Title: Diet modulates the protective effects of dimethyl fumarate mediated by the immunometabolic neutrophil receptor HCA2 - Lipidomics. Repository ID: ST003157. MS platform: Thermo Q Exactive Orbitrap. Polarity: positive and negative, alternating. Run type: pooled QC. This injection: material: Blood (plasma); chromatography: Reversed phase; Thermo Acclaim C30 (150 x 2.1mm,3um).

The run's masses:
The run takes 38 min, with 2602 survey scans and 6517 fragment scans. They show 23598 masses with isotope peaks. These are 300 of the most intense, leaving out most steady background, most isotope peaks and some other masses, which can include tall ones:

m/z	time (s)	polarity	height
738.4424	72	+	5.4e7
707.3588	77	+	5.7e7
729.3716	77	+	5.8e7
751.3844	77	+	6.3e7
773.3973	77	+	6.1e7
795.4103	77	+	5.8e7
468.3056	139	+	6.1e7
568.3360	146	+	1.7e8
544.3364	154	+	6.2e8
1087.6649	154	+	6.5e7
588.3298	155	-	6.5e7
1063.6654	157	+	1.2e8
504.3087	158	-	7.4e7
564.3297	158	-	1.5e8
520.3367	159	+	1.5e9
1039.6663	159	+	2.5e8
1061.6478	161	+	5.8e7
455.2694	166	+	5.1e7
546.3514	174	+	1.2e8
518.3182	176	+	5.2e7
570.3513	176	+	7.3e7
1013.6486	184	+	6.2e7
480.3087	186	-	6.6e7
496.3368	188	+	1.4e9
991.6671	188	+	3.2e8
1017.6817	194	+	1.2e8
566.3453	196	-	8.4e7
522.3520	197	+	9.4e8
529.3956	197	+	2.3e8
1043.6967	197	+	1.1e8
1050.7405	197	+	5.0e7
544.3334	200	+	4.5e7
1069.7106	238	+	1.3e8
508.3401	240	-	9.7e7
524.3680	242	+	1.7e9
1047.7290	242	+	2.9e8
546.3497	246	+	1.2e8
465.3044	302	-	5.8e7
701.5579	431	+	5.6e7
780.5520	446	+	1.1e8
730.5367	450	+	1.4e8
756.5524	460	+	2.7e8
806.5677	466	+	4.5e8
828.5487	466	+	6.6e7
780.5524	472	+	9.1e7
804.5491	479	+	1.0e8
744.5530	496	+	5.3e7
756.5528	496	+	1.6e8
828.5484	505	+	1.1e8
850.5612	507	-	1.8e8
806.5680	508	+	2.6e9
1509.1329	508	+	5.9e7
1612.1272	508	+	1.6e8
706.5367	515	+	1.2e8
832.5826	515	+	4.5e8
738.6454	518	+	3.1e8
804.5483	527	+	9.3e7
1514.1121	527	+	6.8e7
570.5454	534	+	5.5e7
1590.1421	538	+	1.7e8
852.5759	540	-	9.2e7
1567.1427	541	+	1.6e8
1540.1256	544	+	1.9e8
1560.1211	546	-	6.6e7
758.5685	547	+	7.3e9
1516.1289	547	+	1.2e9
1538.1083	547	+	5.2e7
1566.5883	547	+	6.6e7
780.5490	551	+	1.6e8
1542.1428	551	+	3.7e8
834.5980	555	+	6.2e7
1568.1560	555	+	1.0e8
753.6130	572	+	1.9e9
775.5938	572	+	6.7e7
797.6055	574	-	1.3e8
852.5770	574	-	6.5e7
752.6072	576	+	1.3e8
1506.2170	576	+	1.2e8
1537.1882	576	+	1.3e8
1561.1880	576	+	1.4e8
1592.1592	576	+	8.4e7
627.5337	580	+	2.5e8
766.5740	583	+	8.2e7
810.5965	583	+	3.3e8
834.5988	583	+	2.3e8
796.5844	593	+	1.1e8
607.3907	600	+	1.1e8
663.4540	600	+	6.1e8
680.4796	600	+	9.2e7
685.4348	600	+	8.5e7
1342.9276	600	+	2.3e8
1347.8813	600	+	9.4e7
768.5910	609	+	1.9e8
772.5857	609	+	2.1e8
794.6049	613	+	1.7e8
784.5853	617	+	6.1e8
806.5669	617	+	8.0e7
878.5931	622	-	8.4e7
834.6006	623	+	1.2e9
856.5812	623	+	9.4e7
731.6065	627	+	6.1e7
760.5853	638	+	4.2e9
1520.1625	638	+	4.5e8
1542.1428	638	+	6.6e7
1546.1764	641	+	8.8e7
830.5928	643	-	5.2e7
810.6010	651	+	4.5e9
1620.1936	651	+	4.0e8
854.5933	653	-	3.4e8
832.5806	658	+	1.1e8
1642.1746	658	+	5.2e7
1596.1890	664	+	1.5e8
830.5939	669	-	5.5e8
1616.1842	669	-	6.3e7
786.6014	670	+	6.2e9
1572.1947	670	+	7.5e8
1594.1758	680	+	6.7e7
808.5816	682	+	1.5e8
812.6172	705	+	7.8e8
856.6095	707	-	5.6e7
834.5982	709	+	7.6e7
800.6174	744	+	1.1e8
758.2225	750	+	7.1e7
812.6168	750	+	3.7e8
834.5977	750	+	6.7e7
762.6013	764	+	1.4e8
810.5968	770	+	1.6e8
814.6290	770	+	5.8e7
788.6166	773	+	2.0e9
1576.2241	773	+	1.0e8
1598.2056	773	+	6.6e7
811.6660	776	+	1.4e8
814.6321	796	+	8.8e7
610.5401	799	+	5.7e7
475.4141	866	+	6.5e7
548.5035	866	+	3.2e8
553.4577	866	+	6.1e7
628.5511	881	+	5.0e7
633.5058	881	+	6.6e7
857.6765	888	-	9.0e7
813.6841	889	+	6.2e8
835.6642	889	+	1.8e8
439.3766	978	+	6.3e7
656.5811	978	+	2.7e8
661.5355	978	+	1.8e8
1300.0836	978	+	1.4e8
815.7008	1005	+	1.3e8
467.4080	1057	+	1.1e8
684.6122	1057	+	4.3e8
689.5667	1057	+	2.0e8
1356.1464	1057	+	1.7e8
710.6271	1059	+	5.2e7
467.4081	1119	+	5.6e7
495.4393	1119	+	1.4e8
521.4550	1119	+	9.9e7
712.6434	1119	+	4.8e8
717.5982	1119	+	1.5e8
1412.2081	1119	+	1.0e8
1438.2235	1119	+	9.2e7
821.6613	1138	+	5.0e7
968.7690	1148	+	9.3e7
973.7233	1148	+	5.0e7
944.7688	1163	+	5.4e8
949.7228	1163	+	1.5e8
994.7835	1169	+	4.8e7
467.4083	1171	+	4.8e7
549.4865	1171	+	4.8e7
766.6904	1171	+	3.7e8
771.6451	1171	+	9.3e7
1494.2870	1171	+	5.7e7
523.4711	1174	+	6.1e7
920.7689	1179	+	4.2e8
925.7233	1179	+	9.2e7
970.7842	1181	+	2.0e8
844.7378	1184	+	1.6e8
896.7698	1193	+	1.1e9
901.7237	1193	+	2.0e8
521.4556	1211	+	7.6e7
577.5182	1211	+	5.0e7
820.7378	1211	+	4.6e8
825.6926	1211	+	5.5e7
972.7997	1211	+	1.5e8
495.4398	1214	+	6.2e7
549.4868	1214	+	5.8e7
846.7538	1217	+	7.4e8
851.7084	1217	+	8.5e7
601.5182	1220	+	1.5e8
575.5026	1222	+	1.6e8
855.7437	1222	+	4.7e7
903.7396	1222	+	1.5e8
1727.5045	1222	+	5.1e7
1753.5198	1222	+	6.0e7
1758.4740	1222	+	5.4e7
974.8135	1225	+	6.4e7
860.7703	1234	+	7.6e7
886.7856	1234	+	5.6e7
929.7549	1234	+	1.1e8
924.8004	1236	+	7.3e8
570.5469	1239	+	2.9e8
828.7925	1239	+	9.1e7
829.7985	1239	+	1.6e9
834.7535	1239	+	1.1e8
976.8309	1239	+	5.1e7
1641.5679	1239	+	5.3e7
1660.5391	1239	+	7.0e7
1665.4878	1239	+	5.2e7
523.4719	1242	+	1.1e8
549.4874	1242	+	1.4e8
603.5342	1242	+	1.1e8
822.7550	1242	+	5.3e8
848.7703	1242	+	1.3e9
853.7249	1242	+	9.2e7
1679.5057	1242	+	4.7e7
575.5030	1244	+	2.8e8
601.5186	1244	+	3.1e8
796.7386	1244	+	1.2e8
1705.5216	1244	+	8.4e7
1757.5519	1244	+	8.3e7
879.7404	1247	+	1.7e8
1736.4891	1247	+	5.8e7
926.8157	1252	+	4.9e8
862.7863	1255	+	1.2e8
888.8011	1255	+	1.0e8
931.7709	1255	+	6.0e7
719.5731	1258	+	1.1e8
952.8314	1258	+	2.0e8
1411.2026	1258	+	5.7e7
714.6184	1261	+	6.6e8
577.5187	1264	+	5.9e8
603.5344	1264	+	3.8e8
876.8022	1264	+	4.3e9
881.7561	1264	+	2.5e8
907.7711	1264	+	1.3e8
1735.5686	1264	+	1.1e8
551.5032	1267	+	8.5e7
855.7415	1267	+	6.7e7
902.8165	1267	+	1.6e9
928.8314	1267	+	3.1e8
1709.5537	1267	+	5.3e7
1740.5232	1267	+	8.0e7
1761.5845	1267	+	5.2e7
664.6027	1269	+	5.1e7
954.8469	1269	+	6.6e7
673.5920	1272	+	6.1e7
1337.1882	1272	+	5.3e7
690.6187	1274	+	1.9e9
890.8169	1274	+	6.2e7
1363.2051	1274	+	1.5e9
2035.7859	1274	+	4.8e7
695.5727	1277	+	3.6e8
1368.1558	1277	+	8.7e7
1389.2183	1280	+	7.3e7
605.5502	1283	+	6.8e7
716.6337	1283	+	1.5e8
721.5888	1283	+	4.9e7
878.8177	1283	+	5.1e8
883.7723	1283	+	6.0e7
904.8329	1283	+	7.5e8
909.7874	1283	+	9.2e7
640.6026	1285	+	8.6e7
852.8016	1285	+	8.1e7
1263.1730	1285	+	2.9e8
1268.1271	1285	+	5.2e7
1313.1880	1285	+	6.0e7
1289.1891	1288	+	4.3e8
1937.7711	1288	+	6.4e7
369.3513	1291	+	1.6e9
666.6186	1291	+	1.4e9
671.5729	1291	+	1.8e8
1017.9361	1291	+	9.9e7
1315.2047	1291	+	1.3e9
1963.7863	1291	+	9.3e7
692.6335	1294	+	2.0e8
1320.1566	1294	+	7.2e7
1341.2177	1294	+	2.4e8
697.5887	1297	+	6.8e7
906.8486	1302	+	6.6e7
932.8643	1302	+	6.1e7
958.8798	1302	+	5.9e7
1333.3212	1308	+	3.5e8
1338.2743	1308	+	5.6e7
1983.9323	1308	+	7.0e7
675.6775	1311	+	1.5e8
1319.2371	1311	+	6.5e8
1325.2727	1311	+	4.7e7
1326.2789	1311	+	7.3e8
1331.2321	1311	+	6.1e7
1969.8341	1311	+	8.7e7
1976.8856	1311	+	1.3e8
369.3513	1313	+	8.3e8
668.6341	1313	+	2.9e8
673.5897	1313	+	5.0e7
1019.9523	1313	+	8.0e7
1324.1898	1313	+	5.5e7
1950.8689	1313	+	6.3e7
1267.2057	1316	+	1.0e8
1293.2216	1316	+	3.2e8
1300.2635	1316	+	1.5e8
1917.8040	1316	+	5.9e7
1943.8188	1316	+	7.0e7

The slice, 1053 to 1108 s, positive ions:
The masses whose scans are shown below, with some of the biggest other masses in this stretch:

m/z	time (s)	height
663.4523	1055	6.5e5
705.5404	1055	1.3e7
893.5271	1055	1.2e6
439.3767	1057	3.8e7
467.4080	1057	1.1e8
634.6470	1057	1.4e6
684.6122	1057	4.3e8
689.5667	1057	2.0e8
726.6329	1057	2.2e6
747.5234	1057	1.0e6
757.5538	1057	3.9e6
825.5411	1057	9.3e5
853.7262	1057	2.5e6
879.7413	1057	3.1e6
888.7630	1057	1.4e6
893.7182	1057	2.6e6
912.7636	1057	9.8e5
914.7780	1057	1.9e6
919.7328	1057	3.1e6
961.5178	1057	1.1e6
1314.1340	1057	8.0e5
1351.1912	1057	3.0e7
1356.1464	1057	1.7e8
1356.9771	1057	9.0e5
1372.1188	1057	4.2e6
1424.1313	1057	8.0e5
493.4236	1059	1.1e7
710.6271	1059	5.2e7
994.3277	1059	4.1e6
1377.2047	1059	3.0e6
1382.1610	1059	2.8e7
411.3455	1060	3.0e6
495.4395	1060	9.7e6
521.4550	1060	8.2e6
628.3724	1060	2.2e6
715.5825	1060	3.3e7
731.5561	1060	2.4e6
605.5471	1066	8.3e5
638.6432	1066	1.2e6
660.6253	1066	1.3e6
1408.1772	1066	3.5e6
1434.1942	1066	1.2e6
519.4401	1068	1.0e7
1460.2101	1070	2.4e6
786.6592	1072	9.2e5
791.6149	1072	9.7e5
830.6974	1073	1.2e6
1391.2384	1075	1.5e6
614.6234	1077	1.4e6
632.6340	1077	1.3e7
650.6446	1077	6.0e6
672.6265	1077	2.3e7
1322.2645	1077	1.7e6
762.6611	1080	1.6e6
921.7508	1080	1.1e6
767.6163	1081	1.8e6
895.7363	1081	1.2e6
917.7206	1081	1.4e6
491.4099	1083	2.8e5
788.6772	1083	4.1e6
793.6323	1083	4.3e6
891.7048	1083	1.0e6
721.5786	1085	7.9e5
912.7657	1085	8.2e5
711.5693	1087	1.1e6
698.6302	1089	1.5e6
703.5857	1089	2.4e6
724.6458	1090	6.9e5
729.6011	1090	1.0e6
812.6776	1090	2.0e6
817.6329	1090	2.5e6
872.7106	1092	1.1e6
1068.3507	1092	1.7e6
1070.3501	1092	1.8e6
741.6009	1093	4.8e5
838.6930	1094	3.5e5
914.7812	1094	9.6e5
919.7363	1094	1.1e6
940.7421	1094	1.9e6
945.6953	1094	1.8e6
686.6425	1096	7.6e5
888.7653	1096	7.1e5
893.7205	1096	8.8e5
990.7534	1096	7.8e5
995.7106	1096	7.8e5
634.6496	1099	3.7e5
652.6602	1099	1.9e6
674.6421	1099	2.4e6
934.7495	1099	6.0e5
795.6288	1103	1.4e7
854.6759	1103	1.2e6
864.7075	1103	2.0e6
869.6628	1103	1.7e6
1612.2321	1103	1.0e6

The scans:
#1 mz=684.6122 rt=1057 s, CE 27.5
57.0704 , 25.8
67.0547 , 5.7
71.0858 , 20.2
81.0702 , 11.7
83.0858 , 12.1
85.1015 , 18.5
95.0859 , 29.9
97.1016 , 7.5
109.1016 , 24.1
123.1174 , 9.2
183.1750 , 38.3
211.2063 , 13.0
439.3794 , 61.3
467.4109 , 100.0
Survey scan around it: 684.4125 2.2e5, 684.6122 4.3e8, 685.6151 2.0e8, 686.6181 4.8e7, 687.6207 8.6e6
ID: Level 3: TG 38:0 | C41H78O6 | [M+NH4]+.
Peaks:
- 467.4109 C29H55O4+
- 439.3794 C27H51O4+
- 211.2063 C14H27O+
- 183.1750 C12H23O+
- 123.1174 C9H15+
- 109.1016 C8H13+
- 97.1016 C7H13+
- 95.0859 C7H11+
- 85.1015 C6H13+
- 83.0858 C6H11+
- 81.0702 C6H9+
- 71.0858 C5H11+
- 67.0547 C5H7+
- 57.0704 C4H9+

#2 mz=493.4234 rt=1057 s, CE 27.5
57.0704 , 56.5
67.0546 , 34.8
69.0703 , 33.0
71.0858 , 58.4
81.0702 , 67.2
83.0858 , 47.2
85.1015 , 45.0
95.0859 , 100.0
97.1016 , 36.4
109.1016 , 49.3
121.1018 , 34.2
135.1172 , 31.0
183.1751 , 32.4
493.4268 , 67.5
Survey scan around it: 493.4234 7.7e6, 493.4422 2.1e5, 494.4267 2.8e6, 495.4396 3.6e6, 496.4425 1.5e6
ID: Composition C31H57O4+; not identified further. Class: Glycerolipids.
Peaks:
- 493.4268 precursor
- 183.1751 C12H23O+
- 135.1172 C10H15+
- 121.1018 C9H13+
- 109.1016 C8H13+
- 97.1016 C7H13+
- 95.0859 C7H11+
- 85.1015 C6H13+
- 83.0858 C6H11+
- 81.0702 C6H9+
- 71.0858 C5H11+
- 69.0703 C5H9+
- 67.0546 C5H7+
- 57.0704 C4H9+

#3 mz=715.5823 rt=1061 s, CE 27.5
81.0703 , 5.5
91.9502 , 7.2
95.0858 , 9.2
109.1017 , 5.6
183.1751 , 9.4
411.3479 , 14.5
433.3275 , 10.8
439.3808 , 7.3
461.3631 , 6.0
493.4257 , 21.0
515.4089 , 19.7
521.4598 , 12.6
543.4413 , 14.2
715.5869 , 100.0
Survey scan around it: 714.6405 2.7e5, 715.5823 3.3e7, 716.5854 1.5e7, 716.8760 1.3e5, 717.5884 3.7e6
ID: Likely formula C43H80O6 ([M+Na]+, ion C43H80NaO6+). Class: Glycerolipids.
Peaks:
- 715.5869 precursor
- 543.4413 C33H60NaO4+ loss of C10H20O2
- 515.4089 C31H56NaO4+
- 439.3808 C27H51O4+
- 433.3275 C25H46NaO4+
- 183.1751 C12H23O+
- 109.1017 C8H13+
- 95.0858 C7H11+
- 81.0703 C6H9+

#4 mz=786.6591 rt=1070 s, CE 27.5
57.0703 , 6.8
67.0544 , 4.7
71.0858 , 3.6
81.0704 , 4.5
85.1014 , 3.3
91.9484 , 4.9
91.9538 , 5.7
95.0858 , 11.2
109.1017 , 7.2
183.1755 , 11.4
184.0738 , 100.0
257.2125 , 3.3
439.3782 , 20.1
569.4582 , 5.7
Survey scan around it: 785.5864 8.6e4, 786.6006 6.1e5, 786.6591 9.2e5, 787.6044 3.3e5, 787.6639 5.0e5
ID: triacylglycerol; TG 46:5; C49H84O6; [M+NH4]+. Sum composition; the individual chains are not resolved.
Peaks:
- 569.4582 C37H61O4+
- 439.3782 C27H51O4+
- 183.1755 C12H23O+
- 109.1017 C8H13+
- 95.0858 C7H11+
- 81.0704 C6H9+
- 67.0544 C5H7+
- 57.0703 C4H9+

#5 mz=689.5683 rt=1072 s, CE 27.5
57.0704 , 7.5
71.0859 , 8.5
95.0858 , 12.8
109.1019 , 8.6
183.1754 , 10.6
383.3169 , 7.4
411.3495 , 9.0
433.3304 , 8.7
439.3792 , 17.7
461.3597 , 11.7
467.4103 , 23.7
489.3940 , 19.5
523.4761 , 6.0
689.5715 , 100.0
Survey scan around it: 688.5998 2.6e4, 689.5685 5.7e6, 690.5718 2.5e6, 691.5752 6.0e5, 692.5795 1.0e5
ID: This mass peaks at the same time as that of scan 1, and together they fit one molecule, C41H78O6, as [M+NH4]+ there and [M+Na]+ here. So this ion is probably C41H78NaO6+.
Peaks:
- 689.5715 precursor
- 523.4761 C33H63O4+ loss of C8H15NaO2
- 489.3940 C29H54NaO4+
- 461.3597 C27H50NaO4+
- 433.3304 C25H46NaO4+
- 411.3495 C25H47O4+
- 183.1754 C12H23O+
- 109.1019 C8H13+
- 95.0858 C7H11+
- 71.0859 C5H11+
- 57.0704 C4H9+

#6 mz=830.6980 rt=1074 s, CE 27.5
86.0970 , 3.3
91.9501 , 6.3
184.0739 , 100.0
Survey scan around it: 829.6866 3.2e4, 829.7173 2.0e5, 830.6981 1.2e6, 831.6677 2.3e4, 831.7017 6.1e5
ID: Lipid: PC O-40:1 (C48H96NO7P, [M+H]+). Sum composition; the individual chains are not resolved.
Peaks:
- 184.0739 C5H15NO4P+

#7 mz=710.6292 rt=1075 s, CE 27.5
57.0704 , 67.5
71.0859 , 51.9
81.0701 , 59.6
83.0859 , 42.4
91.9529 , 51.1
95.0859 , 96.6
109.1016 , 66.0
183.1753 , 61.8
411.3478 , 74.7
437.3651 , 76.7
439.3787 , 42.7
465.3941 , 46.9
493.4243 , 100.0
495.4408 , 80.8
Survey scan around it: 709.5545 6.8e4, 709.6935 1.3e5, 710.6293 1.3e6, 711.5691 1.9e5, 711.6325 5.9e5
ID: This mass peaks at the same time as that of scan 3, and the two masses fit one molecule, C43H80O6, as [M+Na]+ there and [M+NH4]+ here. Lipid: TG 40:1 (C43H80O6, [M+NH4]+). Sum composition; the individual chains are not resolved.
Peaks:
- 495.4408 C31H59O4+
- 493.4243 C31H57O4+
- 465.3941 C29H53O4+
- 439.3787 C27H51O4+
- 437.3651 C27H49O4+
- 411.3478 C25H47O4+
- 183.1753 C12H23O+
- 109.1016 C8H13+
- 95.0859 C7H11+
- 83.0859 C6H11+
- 81.0701 C6H9+
- 71.0859 C5H11+
- 57.0704 C4H9+

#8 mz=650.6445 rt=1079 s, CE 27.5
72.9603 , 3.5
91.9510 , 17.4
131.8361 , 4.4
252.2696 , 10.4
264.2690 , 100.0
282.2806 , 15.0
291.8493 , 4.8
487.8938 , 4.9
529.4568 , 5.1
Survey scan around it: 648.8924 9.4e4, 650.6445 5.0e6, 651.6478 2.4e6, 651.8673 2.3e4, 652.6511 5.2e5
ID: The fragments point to ceramide: Cer 18:1;O2/24:0, C42H83NO3, [M+H]+. Double-bond positions are not determined.
Peaks:
- 282.2806 C18H36NO+
- 264.2690 C18H34N+
- 252.2696 C17H34N+

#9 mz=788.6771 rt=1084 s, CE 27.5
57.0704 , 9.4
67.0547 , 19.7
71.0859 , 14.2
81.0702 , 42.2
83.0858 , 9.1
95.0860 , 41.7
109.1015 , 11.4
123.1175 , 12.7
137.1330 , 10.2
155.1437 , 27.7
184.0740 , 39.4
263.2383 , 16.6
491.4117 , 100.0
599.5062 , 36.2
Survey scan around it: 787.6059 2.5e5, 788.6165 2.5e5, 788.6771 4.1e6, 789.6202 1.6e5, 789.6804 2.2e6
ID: triacylglycerol; TG 46:4; C49H86O6; [M+NH4]+. Sum composition; the individual chains are not resolved.
Peaks:
- 599.5062 C39H67O4+ loss of C10H23NO2
- 491.4117 C31H55O4+
- 263.2383 C18H31O+
- 155.1437 C10H19O+
- 137.1330 C10H17+
- 123.1175 C9H15+
- 109.1015 C8H13+
- 95.0860 C7H11+
- 83.0858 C6H11+
- 81.0702 C6H9+
- 71.0859 C5H11+
- 67.0547 C5H7+
- 57.0704 C4H9+

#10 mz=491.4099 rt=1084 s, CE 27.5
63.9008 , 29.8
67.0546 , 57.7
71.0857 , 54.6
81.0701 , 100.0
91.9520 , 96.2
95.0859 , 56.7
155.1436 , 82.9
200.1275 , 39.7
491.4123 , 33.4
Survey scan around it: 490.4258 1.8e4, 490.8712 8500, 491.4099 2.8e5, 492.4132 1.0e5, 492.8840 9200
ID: Comes out with scan 9, which has this ion among its fragments, so it may be a piece broken off in the ion source. Without that clue: Composition C31H55O4+; not identified further.
Peaks:
- 491.4123 precursor
- 155.1436 C10H19O+
- 95.0859 C7H11+
- 81.0701 C6H9+
- 71.0857 C5H11+
- 67.0546 C5H7+

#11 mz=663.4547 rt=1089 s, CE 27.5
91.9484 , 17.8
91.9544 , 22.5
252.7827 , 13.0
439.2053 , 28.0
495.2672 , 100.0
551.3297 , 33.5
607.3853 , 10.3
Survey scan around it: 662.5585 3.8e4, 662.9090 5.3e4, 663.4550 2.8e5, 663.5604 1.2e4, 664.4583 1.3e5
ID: Likely Tris(2,4-di-tert-butylphenyl)phosphate, CC(C)(C)c1ccc(OP(=O)(Oc2ccc(C(C)(C)C)cc2C(C)(C)C)Oc2ccc(C(C)(C)C)cc2C(C)(C)C)c(C(C)(C)C)c1 or a close isomer (C42H63O4P, [M+H]+). Class: Organic phosphoric acids and derivatives.
Peaks:
- 551.3297 C34H48O4P+ loss of C8H16
- 495.2672 C30H40O4P+ loss of C12H24
- 439.2053 C26H32O4P+
Ranked candidates for C42H63O4P [M+H]+:
- Tris(2,4-di-tert-butylphenyl)phosphate, CC(C)(C)c1ccc(OP(=O)(Oc2ccc(C(C)(C)C)cc2C(C)(C)C)Oc2ccc(C(C)(C)C)cc2C(C)(C)C)c(C(C)(C)C)c1 48%
- tris(3,5-ditert-butylphenyl) phosphate, CC(C)(C)c1cc(OP(=O)(Oc2cc(C(C)(C)C)cc(C(C)(C)C)c2)Oc2cc(C(C)(C)C)cc(C(C)(C)C)c2)cc(C(C)(C)C)c1 4%
- none of these 48%

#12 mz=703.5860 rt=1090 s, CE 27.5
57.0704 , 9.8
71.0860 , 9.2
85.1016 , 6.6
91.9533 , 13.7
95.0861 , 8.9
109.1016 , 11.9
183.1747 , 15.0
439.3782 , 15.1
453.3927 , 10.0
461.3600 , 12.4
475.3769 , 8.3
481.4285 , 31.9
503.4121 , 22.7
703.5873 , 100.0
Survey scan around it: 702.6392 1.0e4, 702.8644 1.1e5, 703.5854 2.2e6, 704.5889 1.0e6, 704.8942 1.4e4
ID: Ion formula probably C42H80NaO6+.
Peaks:
- 703.5873 precursor
- 503.4121 C30H56NaO4+
- 481.4285 C30H57O4+
- 475.3769 C28H52NaO4+
- 461.3600 C27H50NaO4+
- 183.1747 C12H23O+
- 109.1016 C8H13+
- 95.0861 C7H11+
- 85.1016 C6H13+
- 71.0860 C5H11+
- 57.0704 C4H9+

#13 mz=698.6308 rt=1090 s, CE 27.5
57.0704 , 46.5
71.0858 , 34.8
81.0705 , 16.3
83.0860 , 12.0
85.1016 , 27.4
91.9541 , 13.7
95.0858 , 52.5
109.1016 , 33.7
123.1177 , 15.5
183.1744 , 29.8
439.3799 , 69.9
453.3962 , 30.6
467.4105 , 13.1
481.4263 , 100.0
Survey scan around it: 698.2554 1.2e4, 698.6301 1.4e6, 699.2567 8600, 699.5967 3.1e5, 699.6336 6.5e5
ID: Lipid: TG 39:0 (C42H80O6, [M+NH4]+). Only the total of carbons and double bonds is known.
Peaks:
- 481.4263 C30H57O4+
- 467.4105 C29H55O4+
- 453.3962 C28H53O4+
- 439.3799 C27H51O4+
- 183.1744 C12H23O+
- 123.1177 C9H15+
- 109.1016 C8H13+
- 95.0858 C7H11+
- 85.1016 C6H13+
- 83.0860 C6H11+
- 81.0705 C6H9+
- 71.0858 C5H11+
- 57.0704 C4H9+

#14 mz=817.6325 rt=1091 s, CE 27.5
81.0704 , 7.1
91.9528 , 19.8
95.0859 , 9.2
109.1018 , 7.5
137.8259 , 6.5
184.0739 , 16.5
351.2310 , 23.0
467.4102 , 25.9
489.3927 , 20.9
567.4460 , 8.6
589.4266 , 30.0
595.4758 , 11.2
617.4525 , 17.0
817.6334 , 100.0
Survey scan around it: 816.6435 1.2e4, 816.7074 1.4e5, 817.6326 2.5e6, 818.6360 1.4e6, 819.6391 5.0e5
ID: Fragments with one fitting formula: 109.1018 C8H13+, 95.0859 C7H11+, 81.0704 C6H9+. No formula scored well. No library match.

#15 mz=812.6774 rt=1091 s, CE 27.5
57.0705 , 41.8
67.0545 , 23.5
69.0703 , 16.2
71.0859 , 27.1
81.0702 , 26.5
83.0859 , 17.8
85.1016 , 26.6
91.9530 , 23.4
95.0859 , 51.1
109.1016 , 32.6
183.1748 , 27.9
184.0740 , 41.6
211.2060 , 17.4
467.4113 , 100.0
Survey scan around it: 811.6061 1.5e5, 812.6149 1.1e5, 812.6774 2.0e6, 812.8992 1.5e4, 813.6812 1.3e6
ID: [M+NH4]+ of TG 48:6, C51H86O6 (rule-based lipid annotation).
Peaks:
- 467.4113 C29H55O4+
- 211.2060 C14H27O+
- 183.1748 C12H23O+
- 109.1016 C8H13+
- 95.0859 C7H11+
- 85.1016 C6H13+
- 83.0859 C6H11+
- 81.0702 C6H9+
- 71.0859 C5H11+
- 69.0703 C5H9+
- 67.0545 C5H7+
- 57.0705 C4H9+

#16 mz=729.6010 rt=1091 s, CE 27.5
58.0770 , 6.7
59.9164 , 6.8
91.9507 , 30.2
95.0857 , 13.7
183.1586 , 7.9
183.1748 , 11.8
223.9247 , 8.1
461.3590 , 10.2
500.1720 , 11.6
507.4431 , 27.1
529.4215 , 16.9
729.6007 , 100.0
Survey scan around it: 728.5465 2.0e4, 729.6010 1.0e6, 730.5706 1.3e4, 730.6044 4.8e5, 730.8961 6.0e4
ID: Composition C44H82NaO6+; not identified further. Class: Glycerolipids. This ion alone may not settle the call.
Peaks:
- 729.6007 precursor
- 529.4215 C32H58NaO4+
- 461.3590 C27H50NaO4+
- 183.1748 C12H23O+
- 95.0857 C7H11+

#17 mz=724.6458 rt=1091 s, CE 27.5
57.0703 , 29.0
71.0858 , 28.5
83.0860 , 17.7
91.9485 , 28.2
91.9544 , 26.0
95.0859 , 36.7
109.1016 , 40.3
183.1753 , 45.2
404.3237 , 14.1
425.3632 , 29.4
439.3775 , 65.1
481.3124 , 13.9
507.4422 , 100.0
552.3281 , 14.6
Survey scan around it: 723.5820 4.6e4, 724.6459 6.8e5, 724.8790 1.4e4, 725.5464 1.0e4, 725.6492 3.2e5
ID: Level 3: TG 41:1 | C44H82O6 | [M+NH4]+.
Peaks:
- 507.4422 C32H59O4+
- 439.3775 C27H51O4+
- 425.3632 C26H49O4+
- 183.1753 C12H23O+
- 109.1016 C8H13+
- 95.0859 C7H11+
- 83.0860 C6H11+
- 71.0858 C5H11+
- 57.0703 C4H9+

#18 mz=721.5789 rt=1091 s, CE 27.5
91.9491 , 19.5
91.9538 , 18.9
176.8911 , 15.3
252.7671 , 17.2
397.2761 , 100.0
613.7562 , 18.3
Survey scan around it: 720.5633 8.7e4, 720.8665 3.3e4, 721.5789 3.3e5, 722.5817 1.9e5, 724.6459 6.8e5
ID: Likely formula C42H82O5S ([M+Na]+, ion C42H82NaO5S+). This ion alone may not settle the call.

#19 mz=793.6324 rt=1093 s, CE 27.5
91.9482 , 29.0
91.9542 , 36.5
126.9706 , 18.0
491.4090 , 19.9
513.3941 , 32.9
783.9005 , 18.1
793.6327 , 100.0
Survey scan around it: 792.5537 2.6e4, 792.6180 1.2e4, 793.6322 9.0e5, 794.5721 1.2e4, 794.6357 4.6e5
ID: Appears at about the same time as scan 9, and together they fit one molecule, C49H86O6, as [M+NH4]+ there and [M+Na]+ here. The ion is then C49H86NaO6+.

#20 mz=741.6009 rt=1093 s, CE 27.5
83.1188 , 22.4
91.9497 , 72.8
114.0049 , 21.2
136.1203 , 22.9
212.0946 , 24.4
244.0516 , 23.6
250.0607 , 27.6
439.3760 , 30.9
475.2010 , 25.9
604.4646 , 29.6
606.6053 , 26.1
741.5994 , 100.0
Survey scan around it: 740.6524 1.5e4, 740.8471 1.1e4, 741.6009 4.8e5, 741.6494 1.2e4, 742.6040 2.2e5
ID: Composition C45H82NaO6+; not identified further. This scan alone may not settle the call.

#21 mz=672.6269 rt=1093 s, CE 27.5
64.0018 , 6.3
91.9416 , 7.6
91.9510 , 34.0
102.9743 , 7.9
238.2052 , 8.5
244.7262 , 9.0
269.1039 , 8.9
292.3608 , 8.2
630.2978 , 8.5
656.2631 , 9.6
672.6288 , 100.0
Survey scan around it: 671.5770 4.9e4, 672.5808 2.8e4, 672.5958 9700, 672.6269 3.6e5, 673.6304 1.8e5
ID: This mass peaks at the same time as that of scan 8, and the two masses fit one molecule, C42H83NO3, as [M+H]+ there and [M+Na]+ here. That would make the ion C42H83NNaO3+.

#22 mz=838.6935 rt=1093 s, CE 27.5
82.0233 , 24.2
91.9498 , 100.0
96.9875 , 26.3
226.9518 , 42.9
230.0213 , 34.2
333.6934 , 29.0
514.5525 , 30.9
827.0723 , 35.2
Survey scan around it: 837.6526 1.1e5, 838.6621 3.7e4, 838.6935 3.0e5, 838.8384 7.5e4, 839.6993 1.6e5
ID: Ion formula probably C53H92NO6+. This scan alone may not settle the call. Some main peaks are unassigned, so the spectrum may be mixed.

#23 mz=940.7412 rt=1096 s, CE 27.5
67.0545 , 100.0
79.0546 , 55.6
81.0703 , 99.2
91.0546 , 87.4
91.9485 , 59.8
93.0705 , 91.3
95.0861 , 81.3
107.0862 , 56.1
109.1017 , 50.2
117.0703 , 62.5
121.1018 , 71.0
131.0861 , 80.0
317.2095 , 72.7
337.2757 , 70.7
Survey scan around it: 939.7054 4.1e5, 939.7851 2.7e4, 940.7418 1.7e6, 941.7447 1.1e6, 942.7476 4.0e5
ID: Composition C61H98NO6+; not identified further. Class: Glycerolipids.
Peaks:
- 337.2757 C21H37O3+
- 131.0861 C10H11+
- 121.1018 C9H13+
- 117.0703 C9H9+
- 109.1017 C8H13+
- 107.0862 C8H11+
- 95.0861 C7H11+
- 93.0705 C7H9+
- 91.0546 C7H7+
- 81.0703 C6H9+
- 79.0546 C6H7+
- 67.0545 C5H7+

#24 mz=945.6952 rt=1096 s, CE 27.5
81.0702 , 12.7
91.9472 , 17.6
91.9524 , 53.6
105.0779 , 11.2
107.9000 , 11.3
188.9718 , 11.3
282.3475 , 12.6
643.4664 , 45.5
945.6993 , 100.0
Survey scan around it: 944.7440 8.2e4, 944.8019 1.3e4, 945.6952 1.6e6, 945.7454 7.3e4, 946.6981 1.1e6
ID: Composition C61H94NaO6+; not identified further. This ion alone may not settle the call.

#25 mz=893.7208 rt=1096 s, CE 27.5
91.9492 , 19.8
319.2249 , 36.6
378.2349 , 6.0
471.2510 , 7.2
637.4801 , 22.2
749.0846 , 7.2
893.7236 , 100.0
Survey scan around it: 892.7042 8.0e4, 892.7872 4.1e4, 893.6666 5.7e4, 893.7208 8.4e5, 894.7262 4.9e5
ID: Ion formula probably C55H98NaO7+.
Peaks:
- 893.7236 precursor
- 637.4801 C39H66NaO5+
- 319.2249 C18H32NaO3+

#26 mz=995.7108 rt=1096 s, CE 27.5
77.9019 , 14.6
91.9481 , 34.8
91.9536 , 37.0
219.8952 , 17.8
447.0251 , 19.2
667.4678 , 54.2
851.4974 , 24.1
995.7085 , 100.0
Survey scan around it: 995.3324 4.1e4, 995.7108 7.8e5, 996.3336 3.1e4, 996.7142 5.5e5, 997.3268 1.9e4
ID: Ion formula probably C65H96NaO6+. This scan alone may not settle the call.

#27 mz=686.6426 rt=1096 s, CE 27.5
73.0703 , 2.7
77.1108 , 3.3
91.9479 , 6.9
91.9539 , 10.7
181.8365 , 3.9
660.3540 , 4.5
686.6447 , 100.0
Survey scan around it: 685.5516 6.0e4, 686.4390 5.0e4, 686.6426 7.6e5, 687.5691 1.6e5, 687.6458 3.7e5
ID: Ion formula probably C43H85NNaO3+. This ion alone may not settle the call.

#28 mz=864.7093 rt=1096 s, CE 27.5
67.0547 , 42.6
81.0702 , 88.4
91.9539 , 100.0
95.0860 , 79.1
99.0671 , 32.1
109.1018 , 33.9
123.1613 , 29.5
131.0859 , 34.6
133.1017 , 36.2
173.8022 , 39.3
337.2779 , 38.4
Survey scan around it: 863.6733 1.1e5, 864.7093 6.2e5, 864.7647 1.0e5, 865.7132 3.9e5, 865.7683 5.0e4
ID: Ion formula probably C55H94NO6+. This scan alone may not settle the call.
Peaks:
- 337.2779 C24H35N+•
- 133.1017 C10H13+
- 131.0859 C10H11+
- 109.1018 C8H13+
- 95.0860 C7H11+
- 81.0702 C6H9+
- 67.0547 C5H7+

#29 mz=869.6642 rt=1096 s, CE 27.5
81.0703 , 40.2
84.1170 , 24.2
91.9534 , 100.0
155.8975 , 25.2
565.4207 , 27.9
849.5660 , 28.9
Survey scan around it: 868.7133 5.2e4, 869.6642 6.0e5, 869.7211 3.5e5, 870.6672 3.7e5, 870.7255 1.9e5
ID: Ion formula probably C55H90NaO6+. This ion alone may not settle the call.

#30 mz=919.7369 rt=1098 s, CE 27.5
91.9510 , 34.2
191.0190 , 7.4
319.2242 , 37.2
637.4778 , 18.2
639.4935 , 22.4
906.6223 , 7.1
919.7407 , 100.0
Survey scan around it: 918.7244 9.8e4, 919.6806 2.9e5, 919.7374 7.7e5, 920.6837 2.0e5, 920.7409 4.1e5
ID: Likely formula C57H100O7 ([M+Na]+, ion C57H100NaO7+). Class: Glycerolipids.
Peaks:
- 919.7407 precursor
- 639.4935 C39H68NaO5+
- 637.4778 C39H66NaO5+
- 319.2242 C18H32NaO3+
- 191.0190 C6H7O7+

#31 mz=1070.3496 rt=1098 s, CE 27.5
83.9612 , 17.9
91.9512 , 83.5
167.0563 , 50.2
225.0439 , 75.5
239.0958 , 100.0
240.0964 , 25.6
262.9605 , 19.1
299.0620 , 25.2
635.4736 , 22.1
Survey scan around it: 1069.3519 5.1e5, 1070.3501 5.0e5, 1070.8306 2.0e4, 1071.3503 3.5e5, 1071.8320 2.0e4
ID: Reads as siloxane background ion.

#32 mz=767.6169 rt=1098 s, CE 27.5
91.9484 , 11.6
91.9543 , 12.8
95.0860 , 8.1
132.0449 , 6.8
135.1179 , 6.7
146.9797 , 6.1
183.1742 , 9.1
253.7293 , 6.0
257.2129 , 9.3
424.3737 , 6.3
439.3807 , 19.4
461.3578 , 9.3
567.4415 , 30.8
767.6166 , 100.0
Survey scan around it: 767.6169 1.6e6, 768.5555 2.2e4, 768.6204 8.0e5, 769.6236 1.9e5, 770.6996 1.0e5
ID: Ion formula probably C47H84NaO6+.
Peaks:
- 767.6166 precursor
- 567.4415 C35H60NaO4+
- 424.3737 C30H48O+•
- 257.2129 C15H29O3+
- 183.1742 C12H23O+
- 135.1179 C10H15+
- 95.0860 C7H11+

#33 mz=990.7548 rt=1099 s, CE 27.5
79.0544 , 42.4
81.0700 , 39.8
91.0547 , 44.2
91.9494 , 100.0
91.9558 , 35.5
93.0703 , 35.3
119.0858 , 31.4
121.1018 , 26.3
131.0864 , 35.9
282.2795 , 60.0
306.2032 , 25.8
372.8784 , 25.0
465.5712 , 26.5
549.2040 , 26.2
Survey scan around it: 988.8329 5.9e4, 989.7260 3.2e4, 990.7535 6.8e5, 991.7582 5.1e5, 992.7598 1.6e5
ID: Ion formula probably C65H100NO6+. This scan alone may not settle the call.
Peaks:
- 282.2795 C18H36NO+
- 131.0864 C10H11+
- 121.1018 C9H13+
- 119.0858 C9H11+
- 93.0703 C7H9+
- 91.0547 C7H7+
- 81.0700 C6H9+
- 79.0544 C6H7+

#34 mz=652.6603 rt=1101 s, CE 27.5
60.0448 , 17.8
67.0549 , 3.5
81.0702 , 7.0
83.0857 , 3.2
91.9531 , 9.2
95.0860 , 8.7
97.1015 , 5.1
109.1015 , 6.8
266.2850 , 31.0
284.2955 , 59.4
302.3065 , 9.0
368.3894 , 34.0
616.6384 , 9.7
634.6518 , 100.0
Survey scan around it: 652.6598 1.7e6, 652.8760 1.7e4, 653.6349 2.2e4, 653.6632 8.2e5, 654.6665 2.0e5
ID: C42H85NO3, seen as [M+H]+: Cer 42:0;O2. Sum composition; the individual chains are not resolved. Belongs to ceramide.
Peaks:
- 634.6518 C42H84NO2+ loss of H2O
- 616.6384 C42H82NO+ loss of 2 H2O
- 368.3894 C24H50NO+
- 302.3065 C18H40NO2+
- 284.2955 C18H38NO+
- 266.2850 C18H36N+
- 109.1015 C8H13+
- 97.1015 C7H13+
- 95.0860 C7H11+

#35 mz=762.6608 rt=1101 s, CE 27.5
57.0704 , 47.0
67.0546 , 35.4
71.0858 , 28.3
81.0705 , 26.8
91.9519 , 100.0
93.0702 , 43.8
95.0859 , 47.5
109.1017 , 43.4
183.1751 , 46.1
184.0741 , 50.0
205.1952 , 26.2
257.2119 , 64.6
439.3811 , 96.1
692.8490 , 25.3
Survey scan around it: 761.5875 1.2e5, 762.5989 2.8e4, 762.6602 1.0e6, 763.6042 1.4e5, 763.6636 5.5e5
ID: Fragments with one fitting formula: 109.1017 C8H13+, 95.0859 C7H11+, 93.0702 C7H9+, 81.0705 C6H9+, 71.0858 C5H11+, 67.0546 C5H7+, 57.0704 C4H9+. No formula scored well. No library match.

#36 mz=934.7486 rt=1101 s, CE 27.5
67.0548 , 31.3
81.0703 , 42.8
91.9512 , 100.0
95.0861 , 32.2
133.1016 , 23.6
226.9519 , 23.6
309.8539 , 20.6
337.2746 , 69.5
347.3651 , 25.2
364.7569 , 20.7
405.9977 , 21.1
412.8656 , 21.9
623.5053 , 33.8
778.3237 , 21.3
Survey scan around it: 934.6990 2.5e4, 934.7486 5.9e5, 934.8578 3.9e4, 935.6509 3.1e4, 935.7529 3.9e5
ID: Ion formula probably C57H101NNaO7+. This ion alone may not settle the call.
Peaks:
- 133.1016 C10H13+
- 95.0861 C7H11+
- 81.0703 C6H9+
- 67.0548 C5H7+

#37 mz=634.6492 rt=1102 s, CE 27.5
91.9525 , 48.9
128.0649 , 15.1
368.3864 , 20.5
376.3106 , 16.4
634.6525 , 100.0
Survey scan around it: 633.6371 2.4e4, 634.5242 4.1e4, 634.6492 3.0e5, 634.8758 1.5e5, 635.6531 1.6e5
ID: Appears at about the same time as scan 34, and the two masses fit one molecule, C42H85NO3, as [M+H]+ there and [M+H-H2O]+ here. That would make the ion C42H84NO2+.

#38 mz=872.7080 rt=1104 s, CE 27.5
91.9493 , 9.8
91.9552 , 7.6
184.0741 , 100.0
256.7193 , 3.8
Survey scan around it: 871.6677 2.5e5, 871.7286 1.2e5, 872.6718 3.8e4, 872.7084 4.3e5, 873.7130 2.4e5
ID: Likely formula C50H98NO8P ([M+H]+, ion C50H99NO8P+). Class: Glycerophospholipids.
Peaks:
- 184.0741 C5H15NO4P+

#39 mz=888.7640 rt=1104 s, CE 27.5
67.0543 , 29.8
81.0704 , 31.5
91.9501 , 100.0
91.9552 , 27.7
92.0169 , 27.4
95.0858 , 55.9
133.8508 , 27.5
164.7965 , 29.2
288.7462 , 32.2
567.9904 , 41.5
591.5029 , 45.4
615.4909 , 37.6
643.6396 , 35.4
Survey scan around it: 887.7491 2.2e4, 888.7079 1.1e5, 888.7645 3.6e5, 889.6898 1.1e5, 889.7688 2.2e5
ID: Composition C55H102NO7+; not identified further. This scan alone may not settle the call. Some main peaks are unassigned, so the spectrum may be mixed.

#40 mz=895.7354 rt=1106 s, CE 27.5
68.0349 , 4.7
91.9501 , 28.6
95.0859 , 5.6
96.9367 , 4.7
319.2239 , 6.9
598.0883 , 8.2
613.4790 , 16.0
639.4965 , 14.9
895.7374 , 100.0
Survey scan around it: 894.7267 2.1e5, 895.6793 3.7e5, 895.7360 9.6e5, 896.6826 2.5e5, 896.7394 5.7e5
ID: Composition C55H100NaO7+; not identified further. This scan alone may not settle the call.

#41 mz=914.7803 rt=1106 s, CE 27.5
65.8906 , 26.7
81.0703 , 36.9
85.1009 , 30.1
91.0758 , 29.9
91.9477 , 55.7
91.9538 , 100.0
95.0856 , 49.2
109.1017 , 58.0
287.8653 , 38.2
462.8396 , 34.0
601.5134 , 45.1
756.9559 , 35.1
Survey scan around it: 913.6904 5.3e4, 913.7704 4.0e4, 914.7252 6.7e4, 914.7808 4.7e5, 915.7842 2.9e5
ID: Appears at about the same time as scan 30, and together they fit one molecule, C57H100O7, as [M+Na]+ there and [M+NH4]+ here. That would make the ion C57H104NO7+.

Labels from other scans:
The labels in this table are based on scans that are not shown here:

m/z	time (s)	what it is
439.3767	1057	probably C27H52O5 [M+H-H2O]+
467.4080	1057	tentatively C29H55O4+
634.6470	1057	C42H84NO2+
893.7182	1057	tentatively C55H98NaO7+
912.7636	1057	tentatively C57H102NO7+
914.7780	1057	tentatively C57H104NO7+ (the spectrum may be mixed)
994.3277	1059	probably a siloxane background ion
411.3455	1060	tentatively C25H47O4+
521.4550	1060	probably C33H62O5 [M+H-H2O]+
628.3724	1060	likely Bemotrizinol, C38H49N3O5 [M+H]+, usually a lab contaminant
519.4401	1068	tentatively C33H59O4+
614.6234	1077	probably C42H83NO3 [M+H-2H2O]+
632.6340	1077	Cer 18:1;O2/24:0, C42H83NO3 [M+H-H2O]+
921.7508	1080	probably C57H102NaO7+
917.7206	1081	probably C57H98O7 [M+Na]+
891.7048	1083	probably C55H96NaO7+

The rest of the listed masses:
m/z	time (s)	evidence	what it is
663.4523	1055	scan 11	likely Tris(2,4-di-tert-butylphenyl)phosphate or an isomer, C42H63O4P [M+H]+, usually a lab contaminant
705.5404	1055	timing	probably [M+K]+ of the molecule that gives 684.6122 (TG 38:0)
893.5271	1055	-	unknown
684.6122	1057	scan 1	TG 38:0, C41H78O6 [M+NH4]+
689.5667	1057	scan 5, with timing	probably [M+Na]+ of the molecule that gives 684.6122 (TG 38:0)
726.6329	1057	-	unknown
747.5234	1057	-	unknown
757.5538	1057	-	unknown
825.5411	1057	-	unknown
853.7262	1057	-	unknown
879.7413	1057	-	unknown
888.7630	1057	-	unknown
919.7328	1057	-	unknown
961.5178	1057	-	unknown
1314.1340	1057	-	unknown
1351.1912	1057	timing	probably [2M+NH4]+ of the molecule that gives 684.6122 (TG 38:0)
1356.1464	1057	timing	probably [2M+Na]+ of the molecule that gives 684.6122 (TG 38:0)
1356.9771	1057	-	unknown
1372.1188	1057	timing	probably [2M+K]+ of the molecule that gives 684.6122 (TG 38:0)
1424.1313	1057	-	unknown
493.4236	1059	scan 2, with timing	C31H57O4+, probably an in-source fragment of the molecule that gives 710.6271 (TG 40:1)
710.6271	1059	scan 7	TG 40:1, C43H80O6 [M+NH4]+
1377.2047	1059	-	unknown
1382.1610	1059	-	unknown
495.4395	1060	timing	probably an in-source fragment of the molecule that gives 710.6271 (TG 40:1)
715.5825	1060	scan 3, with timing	probably [M+Na]+ of the molecule that gives 710.6271 (TG 40:1)
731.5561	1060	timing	probably [M+K]+ of the molecule that gives 710.6271 (TG 40:1)
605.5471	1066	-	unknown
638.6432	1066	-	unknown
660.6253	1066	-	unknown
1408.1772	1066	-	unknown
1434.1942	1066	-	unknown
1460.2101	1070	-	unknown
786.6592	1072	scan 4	TG 46:5, C49H84O6 [M+NH4]+
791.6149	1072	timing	probably [M+Na]+ of the molecule that gives 786.6592 (TG 46:5)
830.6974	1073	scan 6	PC O-40:1, C48H96NO7P [M+H]+
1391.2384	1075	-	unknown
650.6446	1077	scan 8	Cer 18:1;O2/24:0, C42H83NO3 [M+H]+
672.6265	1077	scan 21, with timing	probably [M+Na]+ of the molecule that gives 650.6446 (Cer 18:1;O2/24:0)
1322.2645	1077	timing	probably [2M+Na]+ of the molecule that gives 650.6446 (Cer 18:1;O2/24:0)
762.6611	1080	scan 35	unknown
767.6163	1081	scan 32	tentatively C47H84NaO6+
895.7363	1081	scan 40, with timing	probably C55H100NaO7+, though it may just be [M+H]+ of the molecule that gives 917.7206 (C57H98O7)
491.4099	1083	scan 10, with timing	C31H55O4+, probably an in-source fragment of the molecule that gives 788.6772 (TG 46:4)
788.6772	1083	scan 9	TG 46:4, C49H86O6 [M+NH4]+
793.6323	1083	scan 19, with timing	probably [M+Na]+ of the molecule that gives 788.6772 (TG 46:4)
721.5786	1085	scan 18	probably C42H82O5S [M+Na]+
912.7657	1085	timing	probably [M+NH4]+ of the molecule that gives 917.7206 (C57H98O7)
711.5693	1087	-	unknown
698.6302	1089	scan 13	TG 39:0, C42H80O6 [M+NH4]+
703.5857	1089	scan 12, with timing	probably [M+Na]+ of the molecule that gives 698.6302 (TG 39:0)
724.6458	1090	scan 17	TG 41:1, C44H82O6 [M+NH4]+
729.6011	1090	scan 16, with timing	probably [M+Na]+ of the molecule that gives 724.6458 (TG 41:1)
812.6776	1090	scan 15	TG 48:6, C51H86O6 [M+NH4]+
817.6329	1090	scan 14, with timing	probably [M+Na]+ of the molecule that gives 812.6776 (TG 48:6)
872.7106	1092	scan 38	probably C50H98NO8P [M+H]+
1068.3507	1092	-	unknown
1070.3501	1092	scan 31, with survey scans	probably an isotope peak of 1068.3507
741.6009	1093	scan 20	probably C45H82NaO6+
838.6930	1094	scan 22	tentatively C53H92NO6+ (the spectrum may be mixed)
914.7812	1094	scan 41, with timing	probably [M+NH4]+ of the molecule that gives 919.7363 (C57H100O7)
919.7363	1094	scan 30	probably C57H100O7 [M+Na]+
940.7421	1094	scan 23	C61H98NO6+
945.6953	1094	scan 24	probably C61H94NaO6+
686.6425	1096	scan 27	tentatively C43H85NNaO3+
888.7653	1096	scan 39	probably C55H102NO7+ (the spectrum may be mixed)
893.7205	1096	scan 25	tentatively C55H98NaO7+
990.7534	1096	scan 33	tentatively C65H100NO6+
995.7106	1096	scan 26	tentatively C65H96NaO6+
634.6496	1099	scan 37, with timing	probably [M+H-H2O]+ of the molecule that gives 652.6602 (putatively Cer 42:0;O2)
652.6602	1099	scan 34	putatively Cer 42:0;O2, C42H85NO3 [M+H]+
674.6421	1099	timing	probably [M+Na]+ of the molecule that gives 652.6602 (putatively Cer 42:0;O2)
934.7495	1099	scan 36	tentatively C57H101NNaO7+
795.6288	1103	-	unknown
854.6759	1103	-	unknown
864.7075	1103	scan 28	tentatively C55H94NO6+
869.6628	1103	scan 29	tentatively C55H90NaO6+
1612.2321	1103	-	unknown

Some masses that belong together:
- At 1057 s, 6 masses probably come from one molecule, TG 38:0 (C41H78O6): 684.6122 [M+NH4]+, 689.5667 [M+Na]+, 705.5404 [M+K]+, 1356.1464 [2M+Na]+, 1351.1912 [2M+NH4]+ and 1372.1188 [2M+K]+.
- At 1059 s, 5 masses probably come from one molecule, TG 40:1 (C43H80O6): 710.6271 [M+NH4]+, 715.5825 [M+Na]+, 731.5561 [M+K]+, 493.4236 fragment and 495.4395 fragment.
- At 1072 s, 2 masses probably come from one molecule, TG 46:5 (C49H84O6): 786.6592 [M+NH4]+ and 791.6149 [M+Na]+.
- At 1077 s, 3 masses probably come from one molecule, Cer 18:1;O2/24:0 (C42H83NO3): 650.6446 [M+H]+, 672.6265 [M+Na]+ and 1322.2645 [2M+Na]+.
- At 1081 s, 2 masses probably come from one molecule, C57H98O7: 917.7206 [M+Na]+ and 912.7657 [M+NH4]+.
- At 1083 s, 3 masses probably come from one molecule, TG 46:4 (C49H86O6): 788.6772 [M+NH4]+, 793.6323 [M+Na]+ and 491.4099 fragment.
- At 1089 s, 2 masses probably come from one molecule, TG 39:0 (C42H80O6): 698.6302 [M+NH4]+ and 703.5857 [M+Na]+.
- At 1090 s, 2 masses probably come from one molecule, TG 48:6 (C51H86O6): 812.6776 [M+NH4]+ and 817.6329 [M+Na]+.
- At 1090 s, 2 masses probably come from one molecule, TG 41:1 (C44H82O6): 724.6458 [M+NH4]+ and 729.6011 [M+Na]+.
- At 1094 s, 2 masses probably come from one molecule, C57H100O7: 919.7363 [M+Na]+ and 914.7812 [M+NH4]+.
- At 1099 s, 3 masses probably come from one molecule, putatively Cer 42:0;O2 (C42H85NO3): 652.6602 [M+H]+, 674.6421 [M+Na]+ and 634.6496 [M+H-H2O]+.